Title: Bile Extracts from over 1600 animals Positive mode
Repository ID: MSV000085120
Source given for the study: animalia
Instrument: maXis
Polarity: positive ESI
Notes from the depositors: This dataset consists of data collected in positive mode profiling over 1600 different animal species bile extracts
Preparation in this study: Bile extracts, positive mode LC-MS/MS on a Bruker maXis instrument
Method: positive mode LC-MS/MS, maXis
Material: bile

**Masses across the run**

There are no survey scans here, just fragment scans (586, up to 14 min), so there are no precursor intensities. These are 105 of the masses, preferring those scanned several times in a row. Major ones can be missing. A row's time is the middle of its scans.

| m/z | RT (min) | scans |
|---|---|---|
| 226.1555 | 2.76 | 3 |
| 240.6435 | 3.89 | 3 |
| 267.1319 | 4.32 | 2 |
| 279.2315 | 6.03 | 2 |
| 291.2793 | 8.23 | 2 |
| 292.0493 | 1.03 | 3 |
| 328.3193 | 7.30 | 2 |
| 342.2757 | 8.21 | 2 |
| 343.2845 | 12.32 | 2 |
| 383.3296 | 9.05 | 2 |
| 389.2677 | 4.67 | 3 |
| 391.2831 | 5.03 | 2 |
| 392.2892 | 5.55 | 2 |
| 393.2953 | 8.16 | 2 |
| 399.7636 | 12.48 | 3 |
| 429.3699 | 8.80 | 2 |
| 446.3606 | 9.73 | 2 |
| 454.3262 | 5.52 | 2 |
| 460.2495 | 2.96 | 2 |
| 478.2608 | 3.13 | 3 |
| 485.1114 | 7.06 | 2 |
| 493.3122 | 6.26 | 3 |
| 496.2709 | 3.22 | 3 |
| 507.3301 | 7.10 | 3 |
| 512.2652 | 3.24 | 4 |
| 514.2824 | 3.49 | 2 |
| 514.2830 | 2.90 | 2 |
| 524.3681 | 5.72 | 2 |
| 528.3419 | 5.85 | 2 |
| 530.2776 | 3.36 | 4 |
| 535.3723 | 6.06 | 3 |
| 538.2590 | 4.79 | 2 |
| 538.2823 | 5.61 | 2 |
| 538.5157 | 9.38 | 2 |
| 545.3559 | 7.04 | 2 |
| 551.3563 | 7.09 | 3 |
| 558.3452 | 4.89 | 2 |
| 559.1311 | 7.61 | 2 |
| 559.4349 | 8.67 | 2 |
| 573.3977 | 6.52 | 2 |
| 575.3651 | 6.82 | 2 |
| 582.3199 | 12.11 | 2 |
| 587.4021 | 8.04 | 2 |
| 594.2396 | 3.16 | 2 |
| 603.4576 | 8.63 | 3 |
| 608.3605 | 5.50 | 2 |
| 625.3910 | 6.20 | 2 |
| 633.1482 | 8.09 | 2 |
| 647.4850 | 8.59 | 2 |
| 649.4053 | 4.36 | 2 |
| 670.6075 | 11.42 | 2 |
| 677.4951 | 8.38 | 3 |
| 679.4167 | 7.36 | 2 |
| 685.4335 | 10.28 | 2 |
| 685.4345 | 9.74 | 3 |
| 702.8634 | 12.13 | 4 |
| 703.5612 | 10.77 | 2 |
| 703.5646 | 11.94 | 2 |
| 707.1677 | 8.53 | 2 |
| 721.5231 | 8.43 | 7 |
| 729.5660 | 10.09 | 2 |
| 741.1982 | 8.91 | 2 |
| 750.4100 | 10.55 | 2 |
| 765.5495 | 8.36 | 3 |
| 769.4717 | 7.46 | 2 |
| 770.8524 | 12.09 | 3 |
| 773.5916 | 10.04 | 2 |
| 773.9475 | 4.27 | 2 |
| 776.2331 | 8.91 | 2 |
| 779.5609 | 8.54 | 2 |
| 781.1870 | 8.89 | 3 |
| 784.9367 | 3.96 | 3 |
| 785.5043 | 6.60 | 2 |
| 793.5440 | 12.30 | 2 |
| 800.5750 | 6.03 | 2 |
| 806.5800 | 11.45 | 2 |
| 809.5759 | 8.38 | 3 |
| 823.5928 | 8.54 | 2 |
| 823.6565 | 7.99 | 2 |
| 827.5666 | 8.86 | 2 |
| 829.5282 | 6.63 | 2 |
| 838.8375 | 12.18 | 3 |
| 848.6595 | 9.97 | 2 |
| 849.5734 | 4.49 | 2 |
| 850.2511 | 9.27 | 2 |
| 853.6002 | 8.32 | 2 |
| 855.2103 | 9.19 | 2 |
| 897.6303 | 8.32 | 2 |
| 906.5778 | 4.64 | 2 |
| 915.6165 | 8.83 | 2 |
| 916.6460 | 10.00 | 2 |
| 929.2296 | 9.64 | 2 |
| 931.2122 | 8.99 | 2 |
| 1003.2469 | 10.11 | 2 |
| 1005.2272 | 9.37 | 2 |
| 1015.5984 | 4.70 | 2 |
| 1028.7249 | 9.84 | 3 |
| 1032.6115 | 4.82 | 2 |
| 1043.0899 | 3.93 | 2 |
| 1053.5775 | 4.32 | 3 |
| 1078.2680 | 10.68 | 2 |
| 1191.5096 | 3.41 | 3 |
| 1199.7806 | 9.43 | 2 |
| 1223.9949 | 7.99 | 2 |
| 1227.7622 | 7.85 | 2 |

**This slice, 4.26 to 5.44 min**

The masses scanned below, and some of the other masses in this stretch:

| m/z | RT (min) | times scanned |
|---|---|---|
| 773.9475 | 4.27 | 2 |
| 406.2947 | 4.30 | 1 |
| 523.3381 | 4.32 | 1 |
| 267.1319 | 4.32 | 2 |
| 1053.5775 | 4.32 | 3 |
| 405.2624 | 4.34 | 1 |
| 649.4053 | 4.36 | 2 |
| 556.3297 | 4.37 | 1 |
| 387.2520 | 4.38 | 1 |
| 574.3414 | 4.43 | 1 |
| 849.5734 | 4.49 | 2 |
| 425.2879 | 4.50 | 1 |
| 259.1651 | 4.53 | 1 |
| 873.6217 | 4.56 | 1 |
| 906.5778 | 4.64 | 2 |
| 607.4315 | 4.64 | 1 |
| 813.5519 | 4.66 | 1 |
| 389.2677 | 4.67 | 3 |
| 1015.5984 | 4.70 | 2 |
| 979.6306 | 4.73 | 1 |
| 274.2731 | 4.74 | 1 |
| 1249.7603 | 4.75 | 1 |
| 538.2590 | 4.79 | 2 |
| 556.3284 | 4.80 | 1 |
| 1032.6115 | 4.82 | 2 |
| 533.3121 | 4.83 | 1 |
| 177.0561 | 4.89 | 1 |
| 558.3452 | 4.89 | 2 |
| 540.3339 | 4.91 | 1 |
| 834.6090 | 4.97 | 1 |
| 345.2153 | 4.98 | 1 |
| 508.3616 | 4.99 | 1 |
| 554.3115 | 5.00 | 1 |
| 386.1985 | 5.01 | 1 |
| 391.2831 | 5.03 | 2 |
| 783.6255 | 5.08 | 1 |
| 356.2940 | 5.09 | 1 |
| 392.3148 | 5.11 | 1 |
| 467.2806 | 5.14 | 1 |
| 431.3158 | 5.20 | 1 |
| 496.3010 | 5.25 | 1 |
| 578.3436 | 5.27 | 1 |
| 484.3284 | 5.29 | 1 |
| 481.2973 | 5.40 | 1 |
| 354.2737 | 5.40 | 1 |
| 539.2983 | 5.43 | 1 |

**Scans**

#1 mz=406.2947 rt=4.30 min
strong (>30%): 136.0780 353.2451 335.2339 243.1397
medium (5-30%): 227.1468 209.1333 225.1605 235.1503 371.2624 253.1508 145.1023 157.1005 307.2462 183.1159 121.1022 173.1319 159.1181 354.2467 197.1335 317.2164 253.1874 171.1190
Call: Best ion formula, uncertain: C24H40NO4+.

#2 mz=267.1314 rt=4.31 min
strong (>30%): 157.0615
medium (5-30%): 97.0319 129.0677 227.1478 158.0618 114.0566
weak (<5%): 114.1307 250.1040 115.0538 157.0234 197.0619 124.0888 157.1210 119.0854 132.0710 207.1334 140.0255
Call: Small ions: 114.0566 C5H8NO2+. Candidate ion formulas, none certain: C13H19N2O4+ 0.45.

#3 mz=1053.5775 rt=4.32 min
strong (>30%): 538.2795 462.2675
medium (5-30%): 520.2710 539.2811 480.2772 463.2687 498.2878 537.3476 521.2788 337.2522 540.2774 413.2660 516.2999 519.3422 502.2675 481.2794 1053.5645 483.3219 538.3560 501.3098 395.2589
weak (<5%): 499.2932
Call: The ion is C52H90N2NaO14S2+. Some main peaks are unassigned, so the spectrum may be mixed.

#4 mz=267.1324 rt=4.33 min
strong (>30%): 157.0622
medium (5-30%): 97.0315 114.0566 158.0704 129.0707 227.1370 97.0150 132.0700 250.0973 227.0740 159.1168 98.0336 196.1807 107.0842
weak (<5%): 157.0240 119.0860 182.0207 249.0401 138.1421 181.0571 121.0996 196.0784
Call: Small ions: 129.0707 C10H9+, 114.0566 C5H8NO2+. Candidate ion formulas, none certain: C13H19N2O4+ 0.16.

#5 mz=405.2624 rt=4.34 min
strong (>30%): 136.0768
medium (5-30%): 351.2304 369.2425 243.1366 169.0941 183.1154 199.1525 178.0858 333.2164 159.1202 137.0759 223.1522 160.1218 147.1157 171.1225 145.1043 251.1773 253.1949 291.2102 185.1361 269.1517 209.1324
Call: The ion is C24H37O5+. Some main peaks are unassigned, so the spectrum may be mixed.

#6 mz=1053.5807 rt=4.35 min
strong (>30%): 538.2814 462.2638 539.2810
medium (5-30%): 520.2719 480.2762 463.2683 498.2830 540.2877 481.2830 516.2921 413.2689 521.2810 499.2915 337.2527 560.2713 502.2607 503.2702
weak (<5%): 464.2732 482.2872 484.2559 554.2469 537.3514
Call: The ion is C52H90N2NaO14S2+. Some main peaks are unassigned, so the spectrum may be mixed.

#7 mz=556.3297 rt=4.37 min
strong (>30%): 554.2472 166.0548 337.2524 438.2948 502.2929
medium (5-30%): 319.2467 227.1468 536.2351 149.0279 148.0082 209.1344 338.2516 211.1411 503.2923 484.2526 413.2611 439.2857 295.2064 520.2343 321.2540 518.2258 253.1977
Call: Likely formula C29H49NO7S ([M+H]+, ion C29H50NO7S+). Class: Steroids and steroid derivatives.
Chance of each structure for C29H49NO7S [M+H]+: CC(CCC(=O)NC(CCS(C)=O)C(=O)O)C1CCC2C3C(O)CC4CC(O)CCC4(C)C3CC(O)C12C (in silico), p=0.19 | other, p=0.81
Peak assignments: m/z 148.0082 C4H6NO3S+ | m/z 149.0279 C5H9O3S+ | m/z 166.0548 C5H12NO3S+ | m/z 227.1468 C13H23OS+ | m/z 295.2064 C21H27O+

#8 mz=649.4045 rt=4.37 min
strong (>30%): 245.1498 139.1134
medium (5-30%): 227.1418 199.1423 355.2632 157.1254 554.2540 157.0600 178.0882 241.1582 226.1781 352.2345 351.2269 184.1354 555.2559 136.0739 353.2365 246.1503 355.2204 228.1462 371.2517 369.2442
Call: Small ions: 139.1134 C9H15O+.

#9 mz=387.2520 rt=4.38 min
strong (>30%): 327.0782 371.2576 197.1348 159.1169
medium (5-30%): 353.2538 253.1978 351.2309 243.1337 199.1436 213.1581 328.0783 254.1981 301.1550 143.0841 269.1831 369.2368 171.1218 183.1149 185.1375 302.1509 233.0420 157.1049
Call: Best ion formula, uncertain: C24H35O4+. Some main peaks are unassigned, so the spectrum may be mixed.

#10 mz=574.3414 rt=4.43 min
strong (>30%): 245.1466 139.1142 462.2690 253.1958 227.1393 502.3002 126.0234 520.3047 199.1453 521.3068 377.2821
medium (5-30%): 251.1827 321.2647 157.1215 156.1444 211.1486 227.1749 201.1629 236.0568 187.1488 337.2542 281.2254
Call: Tentatively CC(CCC(O)C(C)C(=O)NCCS(=O)(=O)O)C1CCC2C3C(O)CC4CC(O)CCC4(C)C3CC(O)C12C or a related isomer (C29H51NO8S, [M+H]+). Class: Steroids and steroid derivatives.
Chance of each structure for C29H51NO8S [M+H]+: CC(CCC(O)C(C)C(=O)NCCS(=O)(=O)O)C1CCC2C3C(O)CC4CC(O)CCC4(C)C3CC(O)C12C, p=0.21 | other, p=0.79
Peak assignments: m/z 126.0234 C2H8NO3S+ | m/z 157.1215 C9H17O2+ | m/z 187.1488 C14H19+ | m/z 201.1629 C15H21+ | m/z 211.1486 C16H19+ | m/z 236.0568 C11H10NO5+ | m/z 251.1827 C16H27S+ | m/z 253.1958 C19H25+ | m/z 281.2254 C21H29+ | m/z 337.2542 C21H37OS+ | m/z 377.2821 C27H37O+ | m/z 462.2690 C26H40NO4S+ | m/z 502.3002 C29H44NO4S+

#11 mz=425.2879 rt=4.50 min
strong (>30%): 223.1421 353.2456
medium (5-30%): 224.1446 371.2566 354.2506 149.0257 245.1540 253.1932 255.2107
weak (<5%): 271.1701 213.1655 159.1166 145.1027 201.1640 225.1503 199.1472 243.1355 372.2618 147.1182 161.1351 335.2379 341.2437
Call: The ion is C24H41O6+. Possibly formed in the source. Some main peaks are unassigned, so the spectrum may be mixed.

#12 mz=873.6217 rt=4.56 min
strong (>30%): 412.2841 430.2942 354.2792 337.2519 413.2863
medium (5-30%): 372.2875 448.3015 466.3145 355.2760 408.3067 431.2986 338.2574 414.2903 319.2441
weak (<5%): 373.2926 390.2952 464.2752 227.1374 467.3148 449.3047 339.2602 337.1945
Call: Likely formula C50H81NO10 ([M+NH4]+, ion C50H85N2O10+).
Chance of each structure: CC(CCC(=O)NCC(=O)OC1CCC2(C)C(C1)CC(O)C1C2CC(O)C2(C)C(C(C)CCC(=O)O)CCC12)C1CCC2C3C(O)CC4CC(O)CCC4(C)C3CC(O)C12C as [M+NH4]+, p=0.20 | CC(CCC(=O)NC(O)C(O)NC(=O)CCC(C)C1CCC2C3C(O)CC4CC(O)CCC4(C)C3CC(O)C12C)C1CCC2C3C(O)CC4CC(O)CCC4(C)C3CC(O)C12C as [M+H]+ (in silico), p=0.06 | CC(CCC(=O)OC1CCC2(C)C(C1)CC(O)C1C2CC(O)C2(C)C(C(C)CCC(=O)NCC(=O)O)CCC12)C1CCC2C3C(O)CC4CC(O)CCC4(C)C3CC(O)C12C as [M+NH4]+, p=0.05 | other, p=0.69
Peak assignments: m/z 227.1374 C11H19N2O3+ | m/z 319.2441 C24H31+ | m/z 354.2792 C24H36NO+ | m/z 355.2760 C23H35N2O+ | m/z 412.2841 C26H38NO3+ | m/z 430.2942 C26H40NO4+ | m/z 448.3015 C33H38N+

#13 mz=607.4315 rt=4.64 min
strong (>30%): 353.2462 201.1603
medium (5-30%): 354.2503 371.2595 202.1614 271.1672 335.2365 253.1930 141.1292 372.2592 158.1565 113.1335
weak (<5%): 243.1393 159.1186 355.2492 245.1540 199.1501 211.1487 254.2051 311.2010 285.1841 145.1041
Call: Small ions: 141.1292 C9H17O+, 113.1335 C8H17+. Candidate ion formulas, none certain: C34H59N2O7+ 0.10.

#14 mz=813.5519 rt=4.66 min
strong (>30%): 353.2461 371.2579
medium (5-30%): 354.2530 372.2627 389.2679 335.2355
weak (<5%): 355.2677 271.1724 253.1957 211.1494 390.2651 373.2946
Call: The ion is C48H77O10+. This scan alone may not settle the call.
Peak assignments: m/z 335.2355 C24H31O+ | m/z 353.2461 C24H33O2+ | m/z 371.2579 C24H35O3+ | m/z 389.2679 C24H37O4+

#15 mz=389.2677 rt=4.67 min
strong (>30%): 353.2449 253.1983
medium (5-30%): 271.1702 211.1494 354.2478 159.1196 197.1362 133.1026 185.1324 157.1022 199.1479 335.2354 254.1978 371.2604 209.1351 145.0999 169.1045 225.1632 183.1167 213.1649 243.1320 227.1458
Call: Likely formula C24H40O6 ([M+H-2H2O]+, ion C24H37O4+). Class: Steroids and steroid derivatives.
Chance of each structure for C24H40O6 [M+H-2H2O]+: CC(CCC(=O)O)C1(O)CCC2C3C(O)CC4CC(O)CCC4(C)C3CC(O)C21C, p=0.05 | CC(CCC(=O)O)C1C(O)CC2C3C(O)CC4CC(O)CCC4(C)C3CC(O)C21C, p=0.05 | other, p=0.90
Peak assignments: m/z 133.1026 C10H13+ | m/z 145.0999 C11H13+ | m/z 157.1022 C12H13+ | m/z 183.1167 C14H15+ | m/z 185.1324 C14H17+ | m/z 199.1479 C15H19+ loss of C9H18O4 | m/z 211.1494 C16H19+ loss of C8H18O4 | m/z 213.1649 C16H21+ loss of C8H16O4 | m/z 225.1632 C17H21+ loss of C7H16O4 | m/z 271.1702 C18H23O2+ loss of C6H14O2 | m/z 335.2354 C24H31O+ loss of 3 H2O | m/z 353.2449 C24H33O2+ loss of 2 H2O | m/z 371.2604 C24H35O3+ loss of H2O

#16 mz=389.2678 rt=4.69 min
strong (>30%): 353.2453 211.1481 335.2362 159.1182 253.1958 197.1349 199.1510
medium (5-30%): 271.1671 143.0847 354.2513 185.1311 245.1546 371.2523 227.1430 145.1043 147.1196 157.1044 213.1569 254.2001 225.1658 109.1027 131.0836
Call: Likely formula C24H36O4 ([M+H]+, ion C24H37O4+). Class: Steroids and steroid derivatives.
Peak assignments: m/z 109.1027 C8H13+ | m/z 143.0847 C11H11+ | m/z 159.1182 C12H15+ | m/z 185.1311 C14H17+ | m/z 211.1481 C16H19+ loss of C8H18O4 | m/z 225.1658 C17H21+ loss of C7H16O4 | m/z 227.1430 C16H19O+ loss of C8H18O3 | m/z 245.1546 C16H21O2+ loss of C8H16O2 | m/z 253.1958 C19H25+ loss of C5H12O4 | m/z 335.2362 C24H31O+ loss of 3 H2O | m/z 353.2453 C24H33O2+ loss of 2 H2O

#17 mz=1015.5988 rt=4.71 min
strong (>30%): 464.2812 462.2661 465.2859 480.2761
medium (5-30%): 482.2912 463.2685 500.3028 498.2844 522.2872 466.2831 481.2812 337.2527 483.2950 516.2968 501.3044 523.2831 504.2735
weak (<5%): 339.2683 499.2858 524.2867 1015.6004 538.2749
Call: Best ion formula, uncertain: C54H88NaO16+. Another ion of the same compound would help confirm this.

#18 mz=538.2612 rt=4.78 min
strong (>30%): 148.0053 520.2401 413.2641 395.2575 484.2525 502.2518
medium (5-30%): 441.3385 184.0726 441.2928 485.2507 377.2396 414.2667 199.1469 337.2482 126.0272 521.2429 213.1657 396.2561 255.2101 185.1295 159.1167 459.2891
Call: Unassigned.

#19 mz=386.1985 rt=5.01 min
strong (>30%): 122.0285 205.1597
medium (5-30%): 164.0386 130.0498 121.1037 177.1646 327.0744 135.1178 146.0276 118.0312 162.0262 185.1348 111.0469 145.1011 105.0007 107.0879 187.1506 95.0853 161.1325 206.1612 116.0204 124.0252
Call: Likely formula C19H31NO5S ([M+H]+, ion C19H32NO5S+). Class: Carboxylic acids and derivatives.
Peak assignments: m/z 95.0853 C7H11+ | m/z 105.0007 C3H5O2S+ | m/z 118.0312 C4H8NOS+ | m/z 122.0285 C3H8NO2S+ | m/z 124.0252 C2H6NO5+ | m/z 130.0498 C5H8NO3+ | m/z 135.1178 C10H15+ | m/z 145.1011 C11H13+ | m/z 146.0276 C5H8NO2S+ | m/z 161.1325 C12H17+ | m/z 164.0386 C5H10NO3S+ | m/z 177.1646 C13H21+ | m/z 185.1348 C11H21S+ | m/z 187.1506 C11H23S+ loss of C8H9NO5 | m/z 205.1597 C14H21O+ loss of C5H11NO4S

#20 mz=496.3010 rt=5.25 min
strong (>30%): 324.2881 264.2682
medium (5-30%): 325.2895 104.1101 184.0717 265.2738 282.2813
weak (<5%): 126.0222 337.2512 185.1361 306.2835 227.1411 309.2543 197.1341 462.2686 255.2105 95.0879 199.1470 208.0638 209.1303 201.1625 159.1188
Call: Candidate ion formulas, none certain: C25H42N3O7+ 0.09.

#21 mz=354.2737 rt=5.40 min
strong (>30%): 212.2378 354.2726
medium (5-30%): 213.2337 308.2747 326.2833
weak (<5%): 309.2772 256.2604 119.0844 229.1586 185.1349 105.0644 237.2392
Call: Candidate ion formulas, none certain: C19H36N3O3+ 0.33.

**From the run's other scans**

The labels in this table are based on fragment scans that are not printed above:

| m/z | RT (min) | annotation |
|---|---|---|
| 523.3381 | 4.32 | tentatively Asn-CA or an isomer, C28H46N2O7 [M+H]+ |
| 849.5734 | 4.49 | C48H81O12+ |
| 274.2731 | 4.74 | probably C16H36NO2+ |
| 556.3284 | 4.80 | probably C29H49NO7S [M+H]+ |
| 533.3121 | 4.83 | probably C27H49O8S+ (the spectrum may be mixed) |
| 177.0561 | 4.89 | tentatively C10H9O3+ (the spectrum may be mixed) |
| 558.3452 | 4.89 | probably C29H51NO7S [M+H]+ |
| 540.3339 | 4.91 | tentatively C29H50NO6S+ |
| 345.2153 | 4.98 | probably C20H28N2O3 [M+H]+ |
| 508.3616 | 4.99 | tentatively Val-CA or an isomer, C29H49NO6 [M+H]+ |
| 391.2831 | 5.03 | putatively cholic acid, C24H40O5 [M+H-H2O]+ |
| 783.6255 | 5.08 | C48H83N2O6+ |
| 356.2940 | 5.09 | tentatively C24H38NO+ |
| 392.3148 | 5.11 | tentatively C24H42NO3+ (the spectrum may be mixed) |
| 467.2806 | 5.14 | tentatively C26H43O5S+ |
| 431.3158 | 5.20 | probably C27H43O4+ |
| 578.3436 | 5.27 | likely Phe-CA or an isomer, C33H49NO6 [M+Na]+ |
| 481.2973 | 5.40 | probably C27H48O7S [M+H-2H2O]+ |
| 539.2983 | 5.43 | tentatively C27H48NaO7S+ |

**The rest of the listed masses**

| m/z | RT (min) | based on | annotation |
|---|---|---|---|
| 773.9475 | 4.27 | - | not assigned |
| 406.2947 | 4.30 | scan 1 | tentatively C24H40NO4+ |
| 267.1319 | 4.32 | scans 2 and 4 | not assigned |
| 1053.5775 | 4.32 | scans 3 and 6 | probably C52H90N2NaO14S2+ (the spectrum may be mixed) |
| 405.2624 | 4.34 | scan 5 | probably C24H37O5+ (the spectrum may be mixed) |
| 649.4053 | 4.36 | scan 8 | not assigned |
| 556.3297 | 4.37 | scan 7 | probably C29H49NO7S [M+H]+ |
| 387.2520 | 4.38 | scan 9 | tentatively C24H35O4+ (the spectrum may be mixed) |
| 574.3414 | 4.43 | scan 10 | tentatively CC(CCC(O)C(C)C(=O)NCCS(=O)(=O)O)C1CCC2C3C(O)CC4CC(O)CCC4(C)C3CC(O)C12C or an isomer, C29H51NO8S [M+H]+ |
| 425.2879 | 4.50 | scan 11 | probably C24H41O6+ (the spectrum may be mixed) |
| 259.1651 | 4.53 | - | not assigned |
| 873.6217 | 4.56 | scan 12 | probably C50H81NO10 [M+NH4]+ |
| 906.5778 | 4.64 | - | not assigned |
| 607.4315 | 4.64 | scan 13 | not assigned |
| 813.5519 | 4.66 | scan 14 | probably C48H77O10+ |
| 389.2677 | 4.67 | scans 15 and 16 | probably C24H40O6 [M+H-2H2O]+ |
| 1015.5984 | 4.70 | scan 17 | tentatively C54H88NaO16+ |
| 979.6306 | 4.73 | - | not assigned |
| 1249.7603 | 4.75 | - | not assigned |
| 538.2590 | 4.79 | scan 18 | not assigned |
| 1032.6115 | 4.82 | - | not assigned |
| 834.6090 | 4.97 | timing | probably [2M+NH4]+ of the molecule that gives 391.2831 (putatively cholic acid) |
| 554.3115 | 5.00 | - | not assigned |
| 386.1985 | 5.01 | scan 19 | probably C19H31NO5S [M+H]+ |
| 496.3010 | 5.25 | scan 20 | not assigned |
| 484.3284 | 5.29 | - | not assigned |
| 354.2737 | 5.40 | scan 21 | not assigned |

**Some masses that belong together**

- At 5.03 min, 2 masses probably come from one molecule, putatively cholic acid (C24H40O5): 391.2831 [M+H-H2O]+ and 834.6090 [2M+NH4]+.